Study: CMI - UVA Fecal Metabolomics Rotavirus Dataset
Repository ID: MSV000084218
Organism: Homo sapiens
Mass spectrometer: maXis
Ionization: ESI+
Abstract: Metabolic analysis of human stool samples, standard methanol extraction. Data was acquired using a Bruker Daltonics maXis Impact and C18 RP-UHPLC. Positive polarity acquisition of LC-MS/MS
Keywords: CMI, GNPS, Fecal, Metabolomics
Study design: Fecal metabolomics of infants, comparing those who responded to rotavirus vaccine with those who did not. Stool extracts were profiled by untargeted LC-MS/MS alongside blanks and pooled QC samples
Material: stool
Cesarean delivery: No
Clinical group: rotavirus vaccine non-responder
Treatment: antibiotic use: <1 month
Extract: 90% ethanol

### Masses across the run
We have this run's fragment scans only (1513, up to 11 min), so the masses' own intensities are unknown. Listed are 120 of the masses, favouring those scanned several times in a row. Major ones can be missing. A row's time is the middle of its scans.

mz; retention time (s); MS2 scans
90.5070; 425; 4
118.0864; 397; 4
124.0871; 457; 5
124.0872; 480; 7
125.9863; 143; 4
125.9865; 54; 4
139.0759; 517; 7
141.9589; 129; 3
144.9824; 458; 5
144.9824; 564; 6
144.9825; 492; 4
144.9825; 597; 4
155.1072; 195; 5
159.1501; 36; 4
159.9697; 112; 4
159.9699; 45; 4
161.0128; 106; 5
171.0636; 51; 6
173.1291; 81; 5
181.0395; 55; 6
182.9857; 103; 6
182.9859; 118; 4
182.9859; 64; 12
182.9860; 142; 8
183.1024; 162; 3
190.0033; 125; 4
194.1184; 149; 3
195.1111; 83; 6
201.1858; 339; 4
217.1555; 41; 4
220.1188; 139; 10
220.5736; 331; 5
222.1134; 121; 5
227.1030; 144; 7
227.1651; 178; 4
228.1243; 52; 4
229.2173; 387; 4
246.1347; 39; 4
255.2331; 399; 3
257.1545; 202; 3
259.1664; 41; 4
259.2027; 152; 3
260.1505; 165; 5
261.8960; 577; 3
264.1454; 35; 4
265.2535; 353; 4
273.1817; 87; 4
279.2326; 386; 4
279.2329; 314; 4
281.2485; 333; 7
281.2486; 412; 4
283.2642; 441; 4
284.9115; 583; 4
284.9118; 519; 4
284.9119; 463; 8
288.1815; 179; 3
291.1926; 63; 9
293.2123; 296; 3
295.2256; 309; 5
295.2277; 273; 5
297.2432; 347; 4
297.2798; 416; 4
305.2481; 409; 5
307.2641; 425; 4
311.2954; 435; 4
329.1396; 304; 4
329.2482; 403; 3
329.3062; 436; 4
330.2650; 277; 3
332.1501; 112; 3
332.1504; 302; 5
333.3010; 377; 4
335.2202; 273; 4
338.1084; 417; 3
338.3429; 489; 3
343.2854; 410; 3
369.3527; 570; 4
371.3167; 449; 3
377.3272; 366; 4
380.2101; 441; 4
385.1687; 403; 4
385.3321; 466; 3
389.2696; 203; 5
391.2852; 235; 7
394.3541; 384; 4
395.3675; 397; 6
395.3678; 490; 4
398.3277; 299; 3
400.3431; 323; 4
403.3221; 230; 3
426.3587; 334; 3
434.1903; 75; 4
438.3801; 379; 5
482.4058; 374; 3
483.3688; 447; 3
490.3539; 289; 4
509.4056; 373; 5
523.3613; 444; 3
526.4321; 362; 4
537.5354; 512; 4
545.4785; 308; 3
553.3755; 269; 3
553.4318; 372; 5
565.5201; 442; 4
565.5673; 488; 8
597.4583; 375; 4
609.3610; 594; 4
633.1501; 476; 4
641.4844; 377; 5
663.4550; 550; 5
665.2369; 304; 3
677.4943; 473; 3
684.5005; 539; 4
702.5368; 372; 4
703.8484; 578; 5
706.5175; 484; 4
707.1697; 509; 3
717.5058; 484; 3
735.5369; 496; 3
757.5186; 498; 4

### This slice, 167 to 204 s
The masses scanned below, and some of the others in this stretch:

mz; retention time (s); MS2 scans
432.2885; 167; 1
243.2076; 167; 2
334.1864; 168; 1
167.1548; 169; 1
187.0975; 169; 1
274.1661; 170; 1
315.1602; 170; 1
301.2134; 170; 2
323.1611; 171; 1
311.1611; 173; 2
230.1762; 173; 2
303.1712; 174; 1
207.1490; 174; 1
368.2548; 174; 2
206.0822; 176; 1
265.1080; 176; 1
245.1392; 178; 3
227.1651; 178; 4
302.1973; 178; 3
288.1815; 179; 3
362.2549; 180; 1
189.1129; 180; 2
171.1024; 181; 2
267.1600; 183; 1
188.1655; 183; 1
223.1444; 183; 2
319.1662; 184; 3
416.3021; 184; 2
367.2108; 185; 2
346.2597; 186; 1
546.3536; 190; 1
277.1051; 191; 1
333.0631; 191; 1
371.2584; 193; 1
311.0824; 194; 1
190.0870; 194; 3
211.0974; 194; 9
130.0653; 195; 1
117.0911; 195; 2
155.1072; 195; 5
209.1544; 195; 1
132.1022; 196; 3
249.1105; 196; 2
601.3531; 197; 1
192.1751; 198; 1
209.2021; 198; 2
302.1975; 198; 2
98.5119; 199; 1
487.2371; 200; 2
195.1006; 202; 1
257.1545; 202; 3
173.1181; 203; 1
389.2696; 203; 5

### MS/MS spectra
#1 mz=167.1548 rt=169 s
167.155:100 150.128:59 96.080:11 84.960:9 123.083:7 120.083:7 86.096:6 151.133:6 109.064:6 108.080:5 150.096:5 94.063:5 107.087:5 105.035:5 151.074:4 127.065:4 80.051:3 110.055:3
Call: The ion is C10H19N2+.

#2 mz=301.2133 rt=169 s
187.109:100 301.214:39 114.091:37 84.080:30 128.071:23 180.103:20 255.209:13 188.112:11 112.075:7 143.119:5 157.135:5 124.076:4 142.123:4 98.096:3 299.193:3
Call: Assigned product ions: 187.109 C8H15N2O3+, 143.119 C7H15N2O+, 128.071 C6H10NO2+, 114.091 C6H12NO+, 112.075 C6H10NO+, 84.080 C5H10N+. The ion is C15H29N2O4+.

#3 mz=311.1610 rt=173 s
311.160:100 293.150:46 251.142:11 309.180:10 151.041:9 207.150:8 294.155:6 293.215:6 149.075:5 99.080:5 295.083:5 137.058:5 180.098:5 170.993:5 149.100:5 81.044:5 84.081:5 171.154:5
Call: Losses from the precursor: H2O to 293.150. Fragment formulas: 293.150 C15H21N2O4+, 207.150 C12H19N2O+. Tentative composition C15H23N2O5+.

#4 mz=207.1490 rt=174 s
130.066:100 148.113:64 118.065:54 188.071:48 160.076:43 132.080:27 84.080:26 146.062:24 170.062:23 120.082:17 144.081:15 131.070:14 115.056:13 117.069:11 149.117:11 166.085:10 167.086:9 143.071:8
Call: Tentative composition C12H19N2O+. The call may need more than this one scan.

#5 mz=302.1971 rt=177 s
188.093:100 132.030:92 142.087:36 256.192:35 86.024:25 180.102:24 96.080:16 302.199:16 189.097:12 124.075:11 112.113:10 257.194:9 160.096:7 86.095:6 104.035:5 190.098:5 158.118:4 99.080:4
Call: Ion C15H28NO5+, likely [M+H]+ of C15H27NO5; structure open. Likely class: Carboxylic acids and derivatives.

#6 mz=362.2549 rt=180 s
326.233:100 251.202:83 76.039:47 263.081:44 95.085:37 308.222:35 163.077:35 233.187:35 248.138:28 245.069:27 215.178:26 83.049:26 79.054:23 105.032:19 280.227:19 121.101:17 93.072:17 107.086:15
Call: Losses from the precursor: 2 H2O to 326.233, 3 H2O to 308.222. Tentative composition C18H36NO6+.

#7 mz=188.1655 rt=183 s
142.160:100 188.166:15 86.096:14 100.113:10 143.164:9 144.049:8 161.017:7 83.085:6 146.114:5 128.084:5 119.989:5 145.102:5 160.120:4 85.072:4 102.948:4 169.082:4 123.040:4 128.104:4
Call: Ion C10H22NO2+, likely [M+H]+ of C10H21NO2; structure open.

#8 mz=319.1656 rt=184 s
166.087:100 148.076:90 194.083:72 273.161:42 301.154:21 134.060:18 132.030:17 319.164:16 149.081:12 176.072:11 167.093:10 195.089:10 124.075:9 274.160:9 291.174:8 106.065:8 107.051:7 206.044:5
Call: Fragments: 273.161 C16H21N2O2+, 166.087 C9H12NO2+, 148.076 C9H10NO+. Ion C17H23N2O4+, likely [M+H]+ of C17H22N2O4; structure open.

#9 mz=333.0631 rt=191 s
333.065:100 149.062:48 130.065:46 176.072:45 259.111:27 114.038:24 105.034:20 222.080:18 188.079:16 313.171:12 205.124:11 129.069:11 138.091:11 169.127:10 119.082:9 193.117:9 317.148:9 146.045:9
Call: Tentative composition C12H14N4NaO4S+. This ion alone may not settle the call.

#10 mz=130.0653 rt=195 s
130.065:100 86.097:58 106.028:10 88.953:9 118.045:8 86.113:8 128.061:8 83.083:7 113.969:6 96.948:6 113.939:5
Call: The ion is C9H8N+. May be an in-source fragment.

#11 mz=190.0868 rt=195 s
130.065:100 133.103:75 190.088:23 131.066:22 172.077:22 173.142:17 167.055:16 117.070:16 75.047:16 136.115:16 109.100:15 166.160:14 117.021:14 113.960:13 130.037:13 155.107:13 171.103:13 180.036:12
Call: Losses from the precursor: H2O to 172.077, C2H4O2 to 130.065. Ion C11H12NO2+, likely [M+H]+ of C11H11NO2; structure open. Some main peaks are unassigned, so the spectrum may be mixed.

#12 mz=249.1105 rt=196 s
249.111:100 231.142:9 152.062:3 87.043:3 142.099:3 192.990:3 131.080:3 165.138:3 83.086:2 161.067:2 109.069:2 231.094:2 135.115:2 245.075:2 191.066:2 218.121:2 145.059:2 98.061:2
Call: Tentative composition C12H18NaO4+. A better scan would help confirm this.

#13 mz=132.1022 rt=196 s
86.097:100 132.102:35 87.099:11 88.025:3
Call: Losses from the precursor: CH2O2 to 86.097. [M+H]+ of C6H13NO2; a weak lead is Leucine, CC(C)CC(N)C(=O)O or something close to it. A better scan would help confirm this.

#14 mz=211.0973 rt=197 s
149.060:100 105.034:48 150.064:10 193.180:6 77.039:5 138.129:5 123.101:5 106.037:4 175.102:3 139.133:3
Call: Ion C11H15O4+, likely [M+H]+ of C11H14O4; structure open. A better scan would help confirm this.
Ranked candidates for C11H14O4 [M+H]+:
2-(2-Hydroxyethoxy)ethyl benzoate, O=C(OCCOCCO)c1ccccc1 31%
2-(methoxymethoxy)ethyl benzoate, COCOCCOC(=O)c1ccccc1 14%
none of these 55%

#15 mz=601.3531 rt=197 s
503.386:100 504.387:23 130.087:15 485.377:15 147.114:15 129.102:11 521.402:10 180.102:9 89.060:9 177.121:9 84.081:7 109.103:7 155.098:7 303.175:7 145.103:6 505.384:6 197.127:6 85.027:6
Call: Assigned ions: 503.386 C30H51N2O4+, 130.087 C6H12NO2+. Tentative composition C30H53N2O8S+.

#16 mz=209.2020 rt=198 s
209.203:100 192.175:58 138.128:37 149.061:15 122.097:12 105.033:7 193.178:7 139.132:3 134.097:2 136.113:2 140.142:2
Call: Peaks explained: 192.175 C13H22N+, 138.128 C9H16N+. The ion is C13H25N2+.

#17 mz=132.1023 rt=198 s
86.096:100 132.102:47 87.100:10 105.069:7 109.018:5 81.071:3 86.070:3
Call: Losses from the precursor: CH2O2 to 86.096. [M+H]+ of C6H13NO2; a weak lead is Leucine, CC(C)CC(N)C(=O)O or something close to it. A better scan would help confirm this.

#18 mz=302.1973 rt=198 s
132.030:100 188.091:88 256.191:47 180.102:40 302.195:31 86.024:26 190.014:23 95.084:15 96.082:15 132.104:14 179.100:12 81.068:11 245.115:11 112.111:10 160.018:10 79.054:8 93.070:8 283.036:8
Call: Losses from the precursor: CH2O2 to 256.191. Ion C15H28NO5+, likely [M+H]+ of C15H27NO5; structure open.

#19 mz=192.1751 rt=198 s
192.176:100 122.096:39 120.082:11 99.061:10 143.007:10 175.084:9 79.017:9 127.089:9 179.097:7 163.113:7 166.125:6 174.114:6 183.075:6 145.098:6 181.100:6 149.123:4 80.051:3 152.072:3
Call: Tentative composition C13H22N+.

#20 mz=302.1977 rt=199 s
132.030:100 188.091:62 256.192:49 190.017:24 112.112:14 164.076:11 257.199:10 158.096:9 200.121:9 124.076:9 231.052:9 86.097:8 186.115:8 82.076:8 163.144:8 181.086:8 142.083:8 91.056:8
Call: Losses from the precursor: CH2O2 to 256.192. Tentative composition C15H28NO5+.

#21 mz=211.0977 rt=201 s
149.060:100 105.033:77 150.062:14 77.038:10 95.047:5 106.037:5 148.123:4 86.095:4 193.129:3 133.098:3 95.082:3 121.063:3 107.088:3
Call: Ion C11H15O4+, likely [M+H]+ of C11H14O4; structure open. A better scan would help confirm this.
Ranked candidates for C11H14O4 [M+H]+:
2-(2-Hydroxyethoxy)ethyl benzoate, O=C(OCCOCCO)c1ccccc1 31%
2-(methoxymethoxy)ethyl benzoate, COCOCCOC(=O)c1ccccc1 6%
none of these 63%

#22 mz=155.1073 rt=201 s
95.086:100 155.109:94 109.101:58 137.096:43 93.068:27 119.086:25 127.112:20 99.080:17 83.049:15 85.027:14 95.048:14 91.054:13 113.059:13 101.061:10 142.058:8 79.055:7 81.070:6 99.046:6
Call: Losses from the precursor: H2O to 137.096, 2 H2O to 119.086, CH2O2 to 109.101, C2H4O2 to 95.086. Ion C9H15O2+, likely [M+H]+ of C9H14O2; structure open. A better scan would help confirm this.
Ranked candidates for C9H14O2 [M+H]+:
Octahydrocoumarin, trans-(-)-, O=C1CCC2CCCCC2O1 30%
5-pent-1-enyloxolan-2-one, CCCC=CC1CCC(=O)O1 16%
5-(3-methylbut-1-enyl)oxolan-2-one, CC(C)C=CC1CCC(=O)O1 4%
5-(2,2-dimethylcyclopropyl)oxolan-2-one, CC1(C)CC1C1CCC(=O)O1 3%
none of these 47%

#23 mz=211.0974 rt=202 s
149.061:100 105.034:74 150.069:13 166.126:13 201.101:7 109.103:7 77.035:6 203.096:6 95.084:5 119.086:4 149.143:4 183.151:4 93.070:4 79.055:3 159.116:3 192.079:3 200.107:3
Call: Ion C11H15O4+, likely [M+H]+ of C11H14O4; structure open. A better scan would help confirm this.
Ranked candidates for C11H14O4 [M+H]+:
2-(2-Hydroxyethoxy)ethyl benzoate, O=C(OCCOCCO)c1ccccc1 31%
2-(methoxymethoxy)ethyl benzoate, COCOCCOC(=O)c1ccccc1 6%
none of these 63%

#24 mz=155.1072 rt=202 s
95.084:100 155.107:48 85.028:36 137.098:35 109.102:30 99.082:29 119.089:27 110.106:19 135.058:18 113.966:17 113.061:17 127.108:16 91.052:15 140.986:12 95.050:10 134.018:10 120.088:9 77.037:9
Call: Losses from the precursor: H2O to 137.098, C3H6 to 113.061, CH2O2 to 109.102. Assigned product ions: 109.102 C8H13+, 85.028 C4H5O2+. The ion is C9H15O2+.

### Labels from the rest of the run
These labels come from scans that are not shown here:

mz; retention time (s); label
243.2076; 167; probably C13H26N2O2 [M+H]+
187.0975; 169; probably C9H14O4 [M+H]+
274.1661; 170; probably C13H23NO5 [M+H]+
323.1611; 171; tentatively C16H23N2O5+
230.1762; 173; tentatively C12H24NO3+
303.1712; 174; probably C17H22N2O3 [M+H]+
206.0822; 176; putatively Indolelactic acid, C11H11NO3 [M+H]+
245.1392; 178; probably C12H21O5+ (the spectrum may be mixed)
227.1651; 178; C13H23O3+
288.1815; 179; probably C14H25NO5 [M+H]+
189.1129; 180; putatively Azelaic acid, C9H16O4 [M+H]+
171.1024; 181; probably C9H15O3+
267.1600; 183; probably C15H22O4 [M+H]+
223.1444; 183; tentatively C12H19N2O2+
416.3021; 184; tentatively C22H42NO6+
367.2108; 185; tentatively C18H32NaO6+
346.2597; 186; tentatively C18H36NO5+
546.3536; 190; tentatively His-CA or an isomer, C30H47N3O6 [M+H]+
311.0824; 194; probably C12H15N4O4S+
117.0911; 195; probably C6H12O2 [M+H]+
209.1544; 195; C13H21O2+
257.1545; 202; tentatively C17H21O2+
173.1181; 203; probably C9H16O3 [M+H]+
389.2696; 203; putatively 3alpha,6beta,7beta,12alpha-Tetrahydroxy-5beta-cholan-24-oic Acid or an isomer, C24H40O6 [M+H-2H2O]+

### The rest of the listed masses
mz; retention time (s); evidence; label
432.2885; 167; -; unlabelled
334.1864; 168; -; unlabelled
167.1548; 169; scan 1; C10H19N2+
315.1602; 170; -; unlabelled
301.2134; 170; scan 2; C15H29N2O4+
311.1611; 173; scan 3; tentatively C15H23N2O5+
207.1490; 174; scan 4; tentatively C12H19N2O+
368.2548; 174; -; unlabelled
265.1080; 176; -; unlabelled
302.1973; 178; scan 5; probably C15H27NO5 [M+H]+
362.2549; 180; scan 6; tentatively C18H36NO6+
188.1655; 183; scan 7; probably C10H21NO2 [M+H]+
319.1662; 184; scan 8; probably C17H22N2O4 [M+H]+
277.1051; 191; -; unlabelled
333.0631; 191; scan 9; tentatively C12H14N4NaO4S+
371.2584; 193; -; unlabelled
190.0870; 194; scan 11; probably C11H11NO2 [M+H]+ (the spectrum may be mixed)
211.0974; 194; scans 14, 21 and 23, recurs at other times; probably C11H14O4 [M+H]+ (perhaps background, or a peak's tail)
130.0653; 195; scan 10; probably C9H8N+
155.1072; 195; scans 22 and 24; probably C9H14O2 [M+H]+
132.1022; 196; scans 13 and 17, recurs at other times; tentatively Leucine or an isomer, C6H13NO2 [M+H]+ (perhaps background, or a peak's tail)
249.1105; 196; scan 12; tentatively C12H18NaO4+
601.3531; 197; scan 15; tentatively C30H53N2O8S+
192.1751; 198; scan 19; tentatively C13H22N+
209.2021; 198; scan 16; C13H25N2+
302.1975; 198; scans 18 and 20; probably C15H27NO5 [M+H]+
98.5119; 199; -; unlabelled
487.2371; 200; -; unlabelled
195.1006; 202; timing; probably [M+Na]+ of the molecule that gives 173.1181 (C9H16O3)

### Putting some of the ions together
- At 203 s, 2 masses probably come from one molecule, C9H16O3: 173.1181 [M+H]+ and 195.1006 [M+Na]+.